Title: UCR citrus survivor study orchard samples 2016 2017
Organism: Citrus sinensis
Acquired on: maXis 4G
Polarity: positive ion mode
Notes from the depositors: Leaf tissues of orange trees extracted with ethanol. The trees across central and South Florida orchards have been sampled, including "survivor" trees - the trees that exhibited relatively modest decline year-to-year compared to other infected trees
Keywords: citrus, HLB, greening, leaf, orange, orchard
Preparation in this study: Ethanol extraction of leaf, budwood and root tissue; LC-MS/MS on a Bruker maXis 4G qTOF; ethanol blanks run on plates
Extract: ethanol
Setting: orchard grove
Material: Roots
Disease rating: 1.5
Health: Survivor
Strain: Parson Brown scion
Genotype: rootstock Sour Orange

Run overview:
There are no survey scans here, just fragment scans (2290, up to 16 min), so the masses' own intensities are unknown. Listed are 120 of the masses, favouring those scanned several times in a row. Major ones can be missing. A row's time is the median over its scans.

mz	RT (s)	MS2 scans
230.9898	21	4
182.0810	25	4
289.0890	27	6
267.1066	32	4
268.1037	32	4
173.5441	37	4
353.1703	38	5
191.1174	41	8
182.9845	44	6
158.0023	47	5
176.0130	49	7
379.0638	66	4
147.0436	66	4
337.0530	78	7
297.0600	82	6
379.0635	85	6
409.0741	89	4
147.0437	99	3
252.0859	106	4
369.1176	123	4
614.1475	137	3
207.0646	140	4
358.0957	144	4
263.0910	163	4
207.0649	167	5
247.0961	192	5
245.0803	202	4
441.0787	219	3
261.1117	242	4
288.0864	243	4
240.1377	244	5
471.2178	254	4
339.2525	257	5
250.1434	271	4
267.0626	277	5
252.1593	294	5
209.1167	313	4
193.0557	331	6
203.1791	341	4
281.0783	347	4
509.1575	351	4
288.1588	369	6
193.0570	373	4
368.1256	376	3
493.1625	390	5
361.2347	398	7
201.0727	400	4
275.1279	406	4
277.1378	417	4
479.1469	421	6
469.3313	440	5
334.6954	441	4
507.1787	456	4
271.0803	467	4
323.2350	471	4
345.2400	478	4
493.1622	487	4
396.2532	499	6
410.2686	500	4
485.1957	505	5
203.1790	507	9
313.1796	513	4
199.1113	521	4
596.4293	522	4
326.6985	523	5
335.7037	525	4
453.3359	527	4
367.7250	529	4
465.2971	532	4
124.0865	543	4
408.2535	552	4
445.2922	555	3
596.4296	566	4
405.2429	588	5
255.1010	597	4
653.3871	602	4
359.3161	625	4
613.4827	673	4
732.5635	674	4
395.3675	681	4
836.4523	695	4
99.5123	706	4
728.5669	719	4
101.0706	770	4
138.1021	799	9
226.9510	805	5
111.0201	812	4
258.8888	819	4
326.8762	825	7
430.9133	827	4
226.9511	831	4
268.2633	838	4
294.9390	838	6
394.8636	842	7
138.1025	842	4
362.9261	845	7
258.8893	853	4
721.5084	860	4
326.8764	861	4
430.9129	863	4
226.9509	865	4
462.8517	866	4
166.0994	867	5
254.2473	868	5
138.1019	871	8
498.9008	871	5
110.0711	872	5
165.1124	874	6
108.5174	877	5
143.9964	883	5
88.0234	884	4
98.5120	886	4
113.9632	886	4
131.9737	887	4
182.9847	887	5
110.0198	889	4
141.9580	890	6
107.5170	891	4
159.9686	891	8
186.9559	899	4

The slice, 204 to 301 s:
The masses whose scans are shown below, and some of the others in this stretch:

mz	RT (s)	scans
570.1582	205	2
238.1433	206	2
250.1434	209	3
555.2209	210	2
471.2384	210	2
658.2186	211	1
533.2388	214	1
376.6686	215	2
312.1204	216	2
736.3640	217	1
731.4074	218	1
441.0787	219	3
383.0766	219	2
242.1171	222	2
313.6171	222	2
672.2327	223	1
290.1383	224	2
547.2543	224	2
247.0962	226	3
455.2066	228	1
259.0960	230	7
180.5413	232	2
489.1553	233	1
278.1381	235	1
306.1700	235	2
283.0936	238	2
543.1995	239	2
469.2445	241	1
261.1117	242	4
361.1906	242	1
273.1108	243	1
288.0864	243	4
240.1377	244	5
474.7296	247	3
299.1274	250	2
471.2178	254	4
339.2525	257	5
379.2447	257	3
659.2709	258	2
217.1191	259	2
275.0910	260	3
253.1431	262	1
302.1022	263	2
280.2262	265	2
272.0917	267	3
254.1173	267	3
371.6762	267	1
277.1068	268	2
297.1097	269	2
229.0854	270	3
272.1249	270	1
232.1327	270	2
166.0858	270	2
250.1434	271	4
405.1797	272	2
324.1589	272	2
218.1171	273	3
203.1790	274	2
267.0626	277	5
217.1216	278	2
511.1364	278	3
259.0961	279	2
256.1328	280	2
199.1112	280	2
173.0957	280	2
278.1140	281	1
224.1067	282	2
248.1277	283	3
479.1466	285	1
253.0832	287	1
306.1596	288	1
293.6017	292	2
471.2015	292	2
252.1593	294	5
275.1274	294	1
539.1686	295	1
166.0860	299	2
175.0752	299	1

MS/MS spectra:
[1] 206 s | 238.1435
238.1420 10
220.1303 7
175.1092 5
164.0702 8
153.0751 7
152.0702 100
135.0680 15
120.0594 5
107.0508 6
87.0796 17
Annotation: Likely formula C13H19NO3 ([M+H]+, ion C13H20NO3+). Confidence 0.82.
Fragment ions: 238.1420 C13H20NO3+ precursor | 164.0702 C9H10NO2+ (loss of C4H10O) | 152.0702 C8H10NO2+ (loss of C5H10O) | 135.0680 C8H9NO+• | 87.0796 C5H11O+

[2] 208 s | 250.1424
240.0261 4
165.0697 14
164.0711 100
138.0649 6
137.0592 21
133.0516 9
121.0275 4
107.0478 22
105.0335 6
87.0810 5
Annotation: Ion formula C14H20NO3+; adduct and structure open. This scan alone may not settle the call. Confidence 0.94.
Fragment ions: 165.0697 C13H9+ | 164.0711 C9H10NO2+ (loss of C5H10O) | 137.0592 C8H9O2+ | 121.0275 C7H5O2+ | 105.0335 C7H5O+ | 87.0810 C5H11O+

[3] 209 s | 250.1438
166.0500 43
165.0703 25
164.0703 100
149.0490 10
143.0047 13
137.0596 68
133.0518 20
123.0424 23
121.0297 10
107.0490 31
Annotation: Ion formula C14H20NO3+; adduct and structure open. Confidence 0.92.
Fragment ions: 166.0500 C8H8NO3+ (loss of C6H12) | 165.0703 C13H9+ | 164.0703 C9H10NO2+ (loss of C5H10O) | 137.0596 C8H9O2+ | 133.0518 C8H7NO+• | 107.0490 C7H7O+

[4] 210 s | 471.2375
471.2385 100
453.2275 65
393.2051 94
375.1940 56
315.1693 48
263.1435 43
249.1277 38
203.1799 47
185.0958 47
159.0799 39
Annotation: Ion formula C27H35O7+; adduct and structure open. Confidence 0.92.
Fragment ions: 471.2385 C27H35O7+ precursor | 453.2275 C27H33O6+ (loss of H2O) | 393.2051 C25H29O4+ (loss of C2H6O3) | 375.1940 C25H27O3+ | 263.1435 C19H19O+ | 249.1277 C18H17O+ | 203.1799 C15H23+ | 185.0958 C13H13O+ | 159.0799 C11H11O+
Chance of each structure for C27H34O7 [M+H]+: Methyl angolensate, C=C1C2CCC3(C)C(c4ccoc4)OC(=O)CC13OC1CC(=O)C(C)(C)C(CC(=O)OC)C12C 0.10 | COC(=O)CC1C(C)(C)C(O)C2CC3C4=CC(=O)OC(c5ccoc5)C4(C)CCC3C1(C)C2=O 0.06 | none of these 0.84

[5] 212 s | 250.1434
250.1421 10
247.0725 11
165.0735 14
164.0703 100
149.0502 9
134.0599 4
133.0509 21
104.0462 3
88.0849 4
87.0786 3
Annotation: Ion formula C14H20NO3+; adduct and structure open. Confidence 0.98.
Fragment ions: 250.1421 C14H20NO3+ precursor | 164.0703 C9H10NO2+ (loss of C5H10O)

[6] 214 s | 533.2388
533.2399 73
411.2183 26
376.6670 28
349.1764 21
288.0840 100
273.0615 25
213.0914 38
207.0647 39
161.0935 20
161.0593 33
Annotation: Best ion formula, uncertain: C28H37O10+. This scan alone may not settle the call.

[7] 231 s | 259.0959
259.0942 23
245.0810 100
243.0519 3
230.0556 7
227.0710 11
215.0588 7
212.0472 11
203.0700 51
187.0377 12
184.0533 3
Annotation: Ion formula C15H15O4+; adduct and structure open. Confidence 0.99.
Fragment ions: 259.0942 C15H15O4+ precursor | 245.0810 C14H13O4+ (loss of CH2) | 212.0472 C13H8O3+• | 203.0700 C12H11O3+ (loss of C3H4O)

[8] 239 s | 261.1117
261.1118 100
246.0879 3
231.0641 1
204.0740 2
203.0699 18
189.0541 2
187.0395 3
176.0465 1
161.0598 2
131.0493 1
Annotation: Ion formula C15H17O4+; adduct and structure open. Confidence 1.00.
Fragment ions: 261.1118 C15H17O4+ precursor | 246.0879 C14H14O4+• | 231.0641 C13H11O4+ (loss of C2H6) | 203.0699 C12H11O3+ (loss of C3H6O) | 189.0541 C11H9O3+ (loss of C4H8O) | 187.0395 C11H7O3+ (loss of C4H10O) | 161.0598 C10H9O2+ | 131.0493 C9H7O+

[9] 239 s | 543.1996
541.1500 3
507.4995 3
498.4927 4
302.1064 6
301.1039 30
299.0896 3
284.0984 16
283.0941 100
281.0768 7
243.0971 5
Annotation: Ion formula C30H32NaO8+; adduct and structure open. Confidence 0.94.
Fragment ions: 301.1039 C15H18NaO5+ | 283.0941 C15H16NaO4+ | 281.0768 C15H14NaO4+

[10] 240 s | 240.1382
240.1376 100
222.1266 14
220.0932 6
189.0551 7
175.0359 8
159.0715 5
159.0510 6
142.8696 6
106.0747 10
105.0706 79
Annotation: Likely formula C16H17NO ([M+H]+, ion C16H18NO+). Confidence 0.95.
Fragment ions: 240.1376 C16H18NO+ precursor | 222.1266 C16H16N+ (loss of H2O) | 105.0706 C8H9+
Chance of each structure for C16H17NO [M+H]+: 2-phenyl-N-(2-phenylethyl)acetamide, O=C(Cc1ccccc1)NCCc1ccccc1 0.21 | none of these 0.79

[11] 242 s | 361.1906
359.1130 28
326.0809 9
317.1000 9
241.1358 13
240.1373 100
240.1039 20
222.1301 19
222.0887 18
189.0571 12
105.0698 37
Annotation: Best ion formula, uncertain: C23H25N2O2+. Confidence 0.63.
Fragment ions: 240.1373 C16H18NO+ | 105.0698 C8H9+

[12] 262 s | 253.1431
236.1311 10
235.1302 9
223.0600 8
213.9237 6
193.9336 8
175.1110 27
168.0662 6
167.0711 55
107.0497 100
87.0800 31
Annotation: Likely formula C14H20O4 ([M+H]+, ion C14H21O4+). Confidence 0.85.
Fragment ions: 175.1110 C12H15O+ (loss of C2H6O3) | 107.0497 C7H7O+ | 87.0800 C5H11O+

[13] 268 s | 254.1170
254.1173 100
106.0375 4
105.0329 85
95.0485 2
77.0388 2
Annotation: Ion formula C16H16NO2+; adduct and structure open. Confidence 0.98.
Fragment ions: 254.1173 C16H16NO2+ precursor | 105.0329 C7H5O+

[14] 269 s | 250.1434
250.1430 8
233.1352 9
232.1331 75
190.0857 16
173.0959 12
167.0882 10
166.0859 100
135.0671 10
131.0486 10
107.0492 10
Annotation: Ion formula C14H20NO3+; adduct and structure open. Confidence 1.00.
Fragment ions: 250.1430 C14H20NO3+ precursor | 232.1331 C14H18NO2+ (loss of H2O) | 190.0857 C11H12NO2+ (loss of C3H8O) | 173.0959 C12H13O+ (loss of C2H7NO2) | 166.0859 C9H12NO2+ (loss of C5H8O) | 131.0486 C9H7O+ | 107.0492 C7H7O+

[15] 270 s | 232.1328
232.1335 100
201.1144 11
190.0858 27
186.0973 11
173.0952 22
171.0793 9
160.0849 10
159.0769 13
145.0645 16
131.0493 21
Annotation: Ion formula C14H18NO2+; adduct and structure open. Confidence 0.98.
Fragment ions: 232.1335 C14H18NO2+ precursor | 201.1144 C13H15NO+• | 190.0858 C11H12NO2+ (loss of C3H6) | 173.0952 C12H13O+ (loss of C2H5NO) | 171.0793 C12H11O+ (loss of C2H7NO) | 145.0645 C10H9O+ (loss of C4H9NO) | 131.0493 C9H7O+

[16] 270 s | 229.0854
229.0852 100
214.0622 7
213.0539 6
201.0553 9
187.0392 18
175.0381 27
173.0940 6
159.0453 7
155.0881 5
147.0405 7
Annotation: Ion formula C14H13O3+; adduct and structure open. Confidence 1.00. Likely class: Coumarins and derivatives.
Fragment ions: 229.0852 C14H13O3+ precursor | 214.0622 C13H10O3+• | 213.0539 C13H9O3+ (loss of CH4) | 201.0553 C12H9O3+ (loss of C2H4) | 187.0392 C11H7O3+ (loss of C3H6) | 175.0381 C10H7O3+ (loss of C4H6)
Chance of each structure for C14H12O3 [M+H]+: angenomalin, C=C(C)C1Cc2c(ccc3ccc(=O)oc23)O1 0.20 | 2-prop-1-en-2-yl-2,3-dihydrofuro[2,3-g]chromen-6-one, C=C(C)C1Cc2cc3oc(=O)ccc3cc2O1 0.07 | none of these 0.73

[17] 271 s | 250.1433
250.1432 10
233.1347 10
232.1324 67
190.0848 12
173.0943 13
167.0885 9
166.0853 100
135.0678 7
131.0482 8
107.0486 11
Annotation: Ion formula C14H20NO3+; adduct and structure open. Confidence 1.00.
Fragment ions: 250.1432 C14H20NO3+ precursor | 232.1324 C14H18NO2+ (loss of H2O) | 166.0853 C9H12NO2+ (loss of C5H8O) | 131.0482 C9H7O+ | 107.0486 C7H7O+

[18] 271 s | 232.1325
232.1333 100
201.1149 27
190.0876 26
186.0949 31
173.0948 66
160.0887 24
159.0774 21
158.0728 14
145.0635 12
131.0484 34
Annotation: Best ion formula, uncertain: C14H18NO2+.

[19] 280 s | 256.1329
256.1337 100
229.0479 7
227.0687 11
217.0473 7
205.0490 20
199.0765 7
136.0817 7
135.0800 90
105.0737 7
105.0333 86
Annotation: Ion formula C16H18NO2+; adduct and structure open. This scan alone may not settle the call. Confidence 0.93.
Fragment ions: 256.1337 C16H18NO2+ precursor | 135.0800 C9H11O+ | 105.0333 C7H5O+

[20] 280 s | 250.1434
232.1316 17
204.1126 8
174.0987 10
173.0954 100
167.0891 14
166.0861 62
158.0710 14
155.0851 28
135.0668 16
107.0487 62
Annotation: Ion formula C14H20NO3+; adduct and structure open. Confidence 0.99.
Fragment ions: 173.0954 C12H13O+ (loss of C2H7NO2) | 166.0861 C9H12NO2+ (loss of C5H8O) | 155.0851 C12H11+ | 135.0668 C8H9NO+• | 107.0487 C7H7O+

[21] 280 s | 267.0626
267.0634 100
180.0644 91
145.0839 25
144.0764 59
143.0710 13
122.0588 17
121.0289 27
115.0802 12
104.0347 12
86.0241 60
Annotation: Ion formula C14H12NaO4+; adduct and structure open. Another ion of the same compound would help confirm this. Much of the strong signal is not assigned to this ion.

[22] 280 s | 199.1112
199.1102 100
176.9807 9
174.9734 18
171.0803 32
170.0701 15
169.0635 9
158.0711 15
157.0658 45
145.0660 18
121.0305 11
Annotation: Best ion formula, uncertain: C14H15O+.

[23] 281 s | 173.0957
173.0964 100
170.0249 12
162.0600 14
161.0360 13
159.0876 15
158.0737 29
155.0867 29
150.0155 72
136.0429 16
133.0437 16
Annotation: Best ion formula, uncertain: C12H13O+.

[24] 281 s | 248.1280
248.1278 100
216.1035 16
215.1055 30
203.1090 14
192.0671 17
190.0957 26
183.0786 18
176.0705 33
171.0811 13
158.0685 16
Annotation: Ion formula C14H18NO3+; adduct and structure open. This scan alone may not settle the call.

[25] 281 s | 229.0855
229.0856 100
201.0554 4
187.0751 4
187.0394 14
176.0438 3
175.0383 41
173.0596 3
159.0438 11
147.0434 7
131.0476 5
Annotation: Ion formula C14H13O3+; adduct and structure open. Confidence 1.00.
Fragment ions: 229.0856 C14H13O3+ precursor | 187.0751 C12H11O2+ (loss of C2H2O) | 187.0394 C11H7O3+ (loss of C3H6) | 175.0383 C10H7O3+ (loss of C4H6) | 173.0596 C11H9O2+ (loss of C3H4O) | 159.0438 C10H7O2+ (loss of C4H6O) | 147.0434 C9H7O2+ (loss of C5H6O)

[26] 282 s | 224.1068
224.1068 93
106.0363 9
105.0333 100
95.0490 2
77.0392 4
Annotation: Ion formula C15H14NO+; adduct and structure open. Confidence 1.00.
Fragment ions: 224.1068 C15H14NO+ precursor | 105.0333 C7H5O+

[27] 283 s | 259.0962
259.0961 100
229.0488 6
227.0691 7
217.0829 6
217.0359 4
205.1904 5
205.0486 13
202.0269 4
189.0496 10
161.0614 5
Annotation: Ion formula C15H15O4+; adduct and structure open.

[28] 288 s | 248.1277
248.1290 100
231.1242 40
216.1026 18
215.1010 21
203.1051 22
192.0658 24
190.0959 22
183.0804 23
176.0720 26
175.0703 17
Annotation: Likely formula C14H17NO3 ([M+H]+, ion C14H18NO3+).

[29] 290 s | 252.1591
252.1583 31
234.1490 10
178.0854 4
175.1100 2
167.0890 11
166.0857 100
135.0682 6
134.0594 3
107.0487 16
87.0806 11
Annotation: Likely formula C14H21NO3 ([M+H]+, ion C14H22NO3+). Confidence 0.94. Likely class: Phenol ethers.
Fragment ions: 252.1583 C14H22NO3+ precursor | 234.1490 C14H20NO2+ (loss of H2O) | 178.0854 C10H12NO2+ (loss of C4H10O) | 166.0857 C9H12NO2+ (loss of C5H10O) | 107.0487 C7H7O+ | 87.0806 C5H11O+

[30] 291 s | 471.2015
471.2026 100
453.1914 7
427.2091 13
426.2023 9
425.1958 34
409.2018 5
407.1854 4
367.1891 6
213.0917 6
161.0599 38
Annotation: Tentative: Limonin (C26H30O8, [M+H]+), C1(=O)OC(c2ccoc2)C2(C)CCC3C45COC(=O)CC4OC(C)(C)C5CC(=O)C3(C)C23OC13, or a close isomer. Class: Lipids and lipid-like molecules > Prenol lipids.
Fragment ions: 471.2026 C26H31O8+ precursor | 453.1914 C26H29O7+ (loss of H2O) | 427.2091 C25H31O6+ (loss of CO2) | 425.1958 C25H29O6+ (loss of CH2O2) | 409.2018 C25H29O5+ (loss of CH2O3) | 407.1854 C25H27O5+ (loss of CH2O2 + H2O) | 367.1891 C23H27O4+ | 213.0917 C14H13O2+ | 161.0599 C10H9O2+

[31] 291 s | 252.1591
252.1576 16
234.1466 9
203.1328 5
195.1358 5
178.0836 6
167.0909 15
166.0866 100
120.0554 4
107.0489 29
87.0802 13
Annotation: Likely formula C14H21NO3 ([M+H]+, ion C14H22NO3+). This scan alone may not settle the call. Confidence 0.75.
Fragment ions: 252.1576 C14H22NO3+ precursor | 166.0866 C9H12NO2+ (loss of C5H10O) | 107.0489 C7H7O+ | 87.0802 C5H11O+

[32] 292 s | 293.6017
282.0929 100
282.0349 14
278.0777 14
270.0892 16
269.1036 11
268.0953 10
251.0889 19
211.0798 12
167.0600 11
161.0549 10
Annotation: Unknown.

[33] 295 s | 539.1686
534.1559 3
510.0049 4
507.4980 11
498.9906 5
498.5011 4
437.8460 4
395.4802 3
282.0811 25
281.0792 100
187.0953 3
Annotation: Best ion formula, uncertain: C30H28NaO8+. This scan alone may not settle the call. Confidence 0.79.
Fragment ions: 281.0792 C15H14NaO4+

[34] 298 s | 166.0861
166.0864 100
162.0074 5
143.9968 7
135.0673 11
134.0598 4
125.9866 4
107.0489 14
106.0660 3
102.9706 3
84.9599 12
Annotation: Likely formula C9H11NO2 ([M+H]+, ion C9H12NO2+).

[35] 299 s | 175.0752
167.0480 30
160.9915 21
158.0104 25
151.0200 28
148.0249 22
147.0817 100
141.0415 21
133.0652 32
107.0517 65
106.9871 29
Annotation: Best ion formula, uncertain: C11H11O2+.

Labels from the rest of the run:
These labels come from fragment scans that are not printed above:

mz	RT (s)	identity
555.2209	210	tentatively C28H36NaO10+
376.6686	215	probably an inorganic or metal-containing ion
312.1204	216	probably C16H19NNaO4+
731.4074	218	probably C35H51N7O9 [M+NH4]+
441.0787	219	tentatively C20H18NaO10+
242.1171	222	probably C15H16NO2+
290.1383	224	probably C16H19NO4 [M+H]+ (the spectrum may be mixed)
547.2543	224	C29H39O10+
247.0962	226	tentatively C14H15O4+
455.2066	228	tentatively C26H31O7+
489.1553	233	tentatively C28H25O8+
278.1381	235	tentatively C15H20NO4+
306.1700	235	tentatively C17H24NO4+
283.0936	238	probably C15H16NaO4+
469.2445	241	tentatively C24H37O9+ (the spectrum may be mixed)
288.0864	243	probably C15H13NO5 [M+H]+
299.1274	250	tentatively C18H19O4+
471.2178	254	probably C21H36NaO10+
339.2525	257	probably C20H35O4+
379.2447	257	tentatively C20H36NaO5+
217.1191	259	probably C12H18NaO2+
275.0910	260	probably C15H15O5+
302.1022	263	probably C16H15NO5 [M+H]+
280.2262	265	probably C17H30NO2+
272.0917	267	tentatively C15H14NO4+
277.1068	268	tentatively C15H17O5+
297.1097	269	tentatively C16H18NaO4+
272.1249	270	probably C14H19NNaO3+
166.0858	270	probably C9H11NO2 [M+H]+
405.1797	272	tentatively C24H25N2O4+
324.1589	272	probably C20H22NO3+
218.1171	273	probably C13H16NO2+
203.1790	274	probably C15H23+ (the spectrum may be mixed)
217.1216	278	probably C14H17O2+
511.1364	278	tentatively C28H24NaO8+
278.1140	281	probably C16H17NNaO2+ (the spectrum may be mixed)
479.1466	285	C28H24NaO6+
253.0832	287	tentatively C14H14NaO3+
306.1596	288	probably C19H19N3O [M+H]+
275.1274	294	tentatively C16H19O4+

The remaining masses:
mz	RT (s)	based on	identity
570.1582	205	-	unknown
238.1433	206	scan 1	probably C13H19NO3 [M+H]+
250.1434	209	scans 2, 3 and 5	probably C14H20NO3+
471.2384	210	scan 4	C27H35O7+
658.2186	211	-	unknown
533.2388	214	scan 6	tentatively C28H37O10+
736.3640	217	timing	probably [M+Na]+ of the molecule that gives 731.4074 (C35H51N7O9)
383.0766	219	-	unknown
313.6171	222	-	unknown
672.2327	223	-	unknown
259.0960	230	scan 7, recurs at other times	C15H15O4+ (perhaps background, or a peak's tail)
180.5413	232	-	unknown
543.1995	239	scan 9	C30H32NaO8+
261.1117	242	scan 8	C15H17O4+
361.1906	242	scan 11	tentatively C23H25N2O2+
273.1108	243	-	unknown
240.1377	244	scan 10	probably C16H17NO [M+H]+
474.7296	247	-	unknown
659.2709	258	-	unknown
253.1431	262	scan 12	probably C14H20O4 [M+H]+
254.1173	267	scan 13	C16H16NO2+
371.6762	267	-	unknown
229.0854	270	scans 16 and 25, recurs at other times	C14H13O3+ (perhaps background, or a peak's tail)
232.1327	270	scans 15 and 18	C14H18NO2+
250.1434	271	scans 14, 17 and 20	C14H20NO3+
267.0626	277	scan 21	probably C14H12NaO4+ (the spectrum may be mixed)
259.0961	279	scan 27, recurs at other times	probably C15H15O4+ (perhaps background, or a peak's tail)
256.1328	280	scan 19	probably C16H18NO2+
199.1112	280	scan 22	tentatively C14H15O+
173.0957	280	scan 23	tentatively C12H13O+
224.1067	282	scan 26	C15H14NO+
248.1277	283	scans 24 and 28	probably C14H17NO3 [M+H]+
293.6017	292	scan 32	unknown
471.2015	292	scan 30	tentatively Limonin or an isomer, C26H30O8 [M+H]+
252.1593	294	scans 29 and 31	probably C14H21NO3 [M+H]+
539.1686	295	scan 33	tentatively C30H28NaO8+
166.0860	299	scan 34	probably C9H11NO2 [M+H]+
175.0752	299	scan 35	tentatively C11H11O2+

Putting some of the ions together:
- At 218 s, 2 masses probably come from one molecule, C35H51N7O9: 731.4074 [M+NH4]+ and 736.3640 [M+Na]+.